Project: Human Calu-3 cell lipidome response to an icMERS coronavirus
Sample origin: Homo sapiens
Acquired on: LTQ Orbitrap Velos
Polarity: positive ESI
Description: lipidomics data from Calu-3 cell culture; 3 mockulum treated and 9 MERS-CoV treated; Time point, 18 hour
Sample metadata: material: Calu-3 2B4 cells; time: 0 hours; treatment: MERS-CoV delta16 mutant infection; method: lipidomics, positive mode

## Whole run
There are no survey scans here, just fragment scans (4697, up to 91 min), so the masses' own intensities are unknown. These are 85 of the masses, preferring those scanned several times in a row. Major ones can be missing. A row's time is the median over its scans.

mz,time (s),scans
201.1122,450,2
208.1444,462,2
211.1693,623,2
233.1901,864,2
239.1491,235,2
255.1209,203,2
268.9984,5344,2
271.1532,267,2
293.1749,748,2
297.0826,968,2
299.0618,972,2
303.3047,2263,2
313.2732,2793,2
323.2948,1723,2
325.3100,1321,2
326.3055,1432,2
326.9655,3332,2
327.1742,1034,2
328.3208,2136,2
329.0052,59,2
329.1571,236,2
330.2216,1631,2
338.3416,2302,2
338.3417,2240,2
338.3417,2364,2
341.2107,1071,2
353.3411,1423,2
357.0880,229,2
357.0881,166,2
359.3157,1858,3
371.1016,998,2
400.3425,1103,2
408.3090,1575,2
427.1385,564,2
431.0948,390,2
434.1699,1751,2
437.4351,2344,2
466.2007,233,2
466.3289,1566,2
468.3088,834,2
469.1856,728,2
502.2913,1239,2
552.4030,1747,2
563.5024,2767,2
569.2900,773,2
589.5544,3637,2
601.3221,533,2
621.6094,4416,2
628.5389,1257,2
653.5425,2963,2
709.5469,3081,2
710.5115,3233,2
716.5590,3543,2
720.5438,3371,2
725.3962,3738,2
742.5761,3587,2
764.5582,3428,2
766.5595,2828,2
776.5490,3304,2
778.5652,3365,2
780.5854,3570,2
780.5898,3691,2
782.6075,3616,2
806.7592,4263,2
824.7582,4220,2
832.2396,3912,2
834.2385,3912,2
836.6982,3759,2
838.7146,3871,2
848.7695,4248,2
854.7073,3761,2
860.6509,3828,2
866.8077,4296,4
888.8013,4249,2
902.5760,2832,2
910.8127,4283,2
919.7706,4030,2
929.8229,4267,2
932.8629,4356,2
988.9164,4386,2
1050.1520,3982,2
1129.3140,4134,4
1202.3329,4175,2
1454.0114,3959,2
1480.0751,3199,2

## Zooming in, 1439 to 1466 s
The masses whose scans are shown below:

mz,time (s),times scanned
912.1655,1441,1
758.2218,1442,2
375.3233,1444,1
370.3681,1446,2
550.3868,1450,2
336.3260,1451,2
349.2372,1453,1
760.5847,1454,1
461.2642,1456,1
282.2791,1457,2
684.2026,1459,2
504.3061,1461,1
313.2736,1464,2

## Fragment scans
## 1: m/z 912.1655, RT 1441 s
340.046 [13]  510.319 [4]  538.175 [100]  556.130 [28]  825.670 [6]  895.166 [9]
Tentatively 3-Hydroxy-3-methylglutaryl-CoA, CC(O)(CC(=O)O)CC(=O)SCCNC(=O)CCNC(=O)C(O)C(C)(C)COP(=O)(O)OP(=O)(O)OCC1OC(n2cnc3c(N)ncnc32)C(O)C1OP(=O)(O)O or a related isomer (C27H44N7O20P3S, [M+H]+). (p = 0.57).
Chance of each structure for C27H44N7O20P3S [M+H]+:
  33% 3-Hydroxy-3-methylglutaryl-CoA, CC(O)(CC(=O)O)CC(=O)SCCNC(=O)CCNC(=O)C(O)C(C)(C)COP(=O)(O)OP(=O)(O)OCC1OC(n2cnc3c(N)ncnc32)C(O)C1OP(=O)(O)O
  7% 3-Hydroxyadipyl-CoA, CC(C)(COP(=O)(O)OP(=O)(O)OCC1OC(n2cnc3c(N)ncnc32)C(O)C1OP(=O)(O)O)C(O)C(=O)NCCC(=O)NCCSC(=O)CC(O)CCC(=O)O
  3% 2-hydroxyadipoyl-CoA, CC(C)(COP(=O)(O)OP(=O)(O)OCC1OC(n2cnc3c(N)ncnc32)C(O)C1OP(=O)(O)O)C(O)C(=O)NCCC(=O)NCCSC(=O)C(O)CCCC(=O)O
  57% other

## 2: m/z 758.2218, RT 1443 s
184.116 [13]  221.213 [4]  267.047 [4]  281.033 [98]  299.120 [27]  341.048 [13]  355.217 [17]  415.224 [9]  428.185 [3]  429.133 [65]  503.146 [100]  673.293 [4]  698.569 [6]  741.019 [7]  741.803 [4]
Reads as siloxane background ion. This scan alone may not settle the call. (p = 0.93)

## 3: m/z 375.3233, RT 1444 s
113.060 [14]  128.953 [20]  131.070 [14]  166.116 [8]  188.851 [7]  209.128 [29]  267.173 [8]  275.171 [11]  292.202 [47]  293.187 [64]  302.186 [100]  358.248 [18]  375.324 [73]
Ion formula probably C23H44NaO2+. This ion alone may not settle the call. Much of the strong signal is not assigned to this ion.

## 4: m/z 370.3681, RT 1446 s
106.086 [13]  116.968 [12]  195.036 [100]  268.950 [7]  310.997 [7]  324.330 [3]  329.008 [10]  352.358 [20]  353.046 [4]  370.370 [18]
Composition C23H48NO2+; not identified further. This scan alone may not settle the call. Much of the strong signal is not assigned to this ion.

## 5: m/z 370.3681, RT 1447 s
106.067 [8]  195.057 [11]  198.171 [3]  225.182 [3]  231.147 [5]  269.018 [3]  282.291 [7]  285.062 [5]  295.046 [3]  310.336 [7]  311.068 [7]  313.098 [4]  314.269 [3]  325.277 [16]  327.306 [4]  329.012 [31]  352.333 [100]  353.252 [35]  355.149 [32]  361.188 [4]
Ion formula probably C23H48NO2+.

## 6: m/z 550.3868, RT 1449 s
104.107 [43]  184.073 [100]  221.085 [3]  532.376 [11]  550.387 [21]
Lipid: LPC 20:1 (C28H56NO7P, [M+H]+).

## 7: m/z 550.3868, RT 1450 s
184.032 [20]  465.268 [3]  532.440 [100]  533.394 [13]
Ion formula probably C28H57NO7P+. Much of the strong signal is not assigned to this ion.

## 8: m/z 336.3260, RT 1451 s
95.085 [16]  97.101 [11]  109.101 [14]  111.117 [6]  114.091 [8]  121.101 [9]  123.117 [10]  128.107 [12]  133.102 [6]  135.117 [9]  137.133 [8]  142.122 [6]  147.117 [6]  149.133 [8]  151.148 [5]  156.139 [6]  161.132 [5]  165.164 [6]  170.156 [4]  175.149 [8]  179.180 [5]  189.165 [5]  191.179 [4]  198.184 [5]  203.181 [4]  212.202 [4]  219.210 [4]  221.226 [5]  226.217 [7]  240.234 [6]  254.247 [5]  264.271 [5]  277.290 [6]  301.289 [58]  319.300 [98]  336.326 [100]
Fragment formulas: 319.300 C22H39O+, 301.289 C22H37+, 95.085 C7H11+. Composition C22H42NO+; not identified further. (p = 0.99)

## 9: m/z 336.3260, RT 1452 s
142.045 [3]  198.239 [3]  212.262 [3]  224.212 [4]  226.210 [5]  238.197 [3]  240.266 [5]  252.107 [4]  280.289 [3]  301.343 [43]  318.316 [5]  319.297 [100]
Composition C22H42NO+; not identified further. This scan alone may not settle the call.

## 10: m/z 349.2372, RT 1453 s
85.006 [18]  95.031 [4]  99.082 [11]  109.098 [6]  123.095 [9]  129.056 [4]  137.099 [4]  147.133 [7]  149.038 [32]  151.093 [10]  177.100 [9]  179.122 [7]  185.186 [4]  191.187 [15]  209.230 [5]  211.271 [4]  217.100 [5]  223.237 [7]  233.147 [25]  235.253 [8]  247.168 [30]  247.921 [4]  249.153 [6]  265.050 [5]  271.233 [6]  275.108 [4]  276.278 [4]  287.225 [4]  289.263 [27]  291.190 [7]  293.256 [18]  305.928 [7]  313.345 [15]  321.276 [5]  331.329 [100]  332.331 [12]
Ion formula probably C21H33O4+. Much of the strong signal is not assigned to this ion.

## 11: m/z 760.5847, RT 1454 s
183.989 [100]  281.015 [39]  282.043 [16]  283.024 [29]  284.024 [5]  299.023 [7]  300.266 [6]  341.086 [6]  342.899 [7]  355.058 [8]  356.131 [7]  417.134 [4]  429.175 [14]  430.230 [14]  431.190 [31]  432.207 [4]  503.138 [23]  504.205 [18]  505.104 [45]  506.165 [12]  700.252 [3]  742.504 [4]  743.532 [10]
Composition C42H83NO8P+; not identified further.

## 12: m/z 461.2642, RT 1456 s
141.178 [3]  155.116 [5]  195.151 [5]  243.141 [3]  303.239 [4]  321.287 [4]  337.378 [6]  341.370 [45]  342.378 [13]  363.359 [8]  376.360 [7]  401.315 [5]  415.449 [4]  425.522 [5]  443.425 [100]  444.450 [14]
Composition C21H43NaO7P+; not identified further. This scan alone may not settle the call. Much of the strong signal is not assigned to this ion.

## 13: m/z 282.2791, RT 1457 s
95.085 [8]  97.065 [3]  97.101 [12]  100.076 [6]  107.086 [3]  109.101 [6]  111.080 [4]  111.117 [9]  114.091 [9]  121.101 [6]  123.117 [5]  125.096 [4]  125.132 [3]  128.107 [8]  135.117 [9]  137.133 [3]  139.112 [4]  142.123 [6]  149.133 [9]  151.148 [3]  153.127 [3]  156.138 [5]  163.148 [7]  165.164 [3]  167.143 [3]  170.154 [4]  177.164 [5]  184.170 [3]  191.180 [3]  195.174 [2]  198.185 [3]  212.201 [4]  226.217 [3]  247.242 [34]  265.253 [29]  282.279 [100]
Assigned ions: 265.253 C18H33O+, 247.242 C18H31+, 135.117 C10H15+, 97.101 C7H13+. Tentatively the lipid FA 18:1 amide (C18H35NO, [M+H]+). (p = 0.61)

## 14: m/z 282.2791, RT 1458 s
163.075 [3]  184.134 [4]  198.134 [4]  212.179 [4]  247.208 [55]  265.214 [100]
Ion formula probably C18H36NO+. This scan alone may not settle the call. Much of the strong signal is not assigned to this ion.

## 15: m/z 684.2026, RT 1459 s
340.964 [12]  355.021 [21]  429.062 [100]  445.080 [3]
Reads as siloxane background ion. This scan alone may not settle the call. (p = 0.93)

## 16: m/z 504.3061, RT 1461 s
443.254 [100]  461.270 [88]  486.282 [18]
Composition C23H48NNaO7P+; not identified further. This scan alone may not settle the call. Much of the strong signal is not assigned to this ion.

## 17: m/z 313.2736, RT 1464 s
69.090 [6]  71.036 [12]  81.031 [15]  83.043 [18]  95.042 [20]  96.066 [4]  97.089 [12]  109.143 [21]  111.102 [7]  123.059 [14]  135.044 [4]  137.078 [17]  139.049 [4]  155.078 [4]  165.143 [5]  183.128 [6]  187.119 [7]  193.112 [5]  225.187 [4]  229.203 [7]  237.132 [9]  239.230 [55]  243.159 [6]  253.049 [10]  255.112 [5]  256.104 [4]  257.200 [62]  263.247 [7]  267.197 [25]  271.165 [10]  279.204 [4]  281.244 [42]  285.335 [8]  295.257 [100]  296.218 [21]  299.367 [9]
Composition C19H37O3+; not identified further. This scan alone may not settle the call. Much of the strong signal is not assigned to this ion.

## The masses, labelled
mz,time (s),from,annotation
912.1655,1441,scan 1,"tentatively 3-Hydroxy-3-methylglutaryl-CoA or an isomer, C27H44N7O20P3S [M+H]+"
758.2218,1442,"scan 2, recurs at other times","probably a siloxane background ion (perhaps background, or a peak's tail)"
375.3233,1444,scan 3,tentatively C23H44NaO2+ (the spectrum may be mixed)
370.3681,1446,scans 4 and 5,probably C23H48NO2+ (the spectrum may be mixed)
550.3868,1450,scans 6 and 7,"LPC 20:1, C28H56NO7P [M+H]+"
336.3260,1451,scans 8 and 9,C22H42NO+
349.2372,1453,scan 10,tentatively C21H33O4+ (the spectrum may be mixed)
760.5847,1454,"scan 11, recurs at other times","probably C42H83NO8P+ (perhaps background, or a peak's tail)"
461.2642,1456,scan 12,probably C21H43NaO7P+ (the spectrum may be mixed)
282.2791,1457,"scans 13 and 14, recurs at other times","tentatively FA 18:1 amide, C18H35NO [M+H]+, usually a lab contaminant (perhaps background, or a peak's tail)"
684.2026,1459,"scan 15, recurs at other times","probably a siloxane background ion (perhaps background, or a peak's tail)"
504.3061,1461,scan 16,probably C23H48NNaO7P+ (the spectrum may be mixed)
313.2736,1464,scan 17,probably C19H37O3+ (the spectrum may be mixed)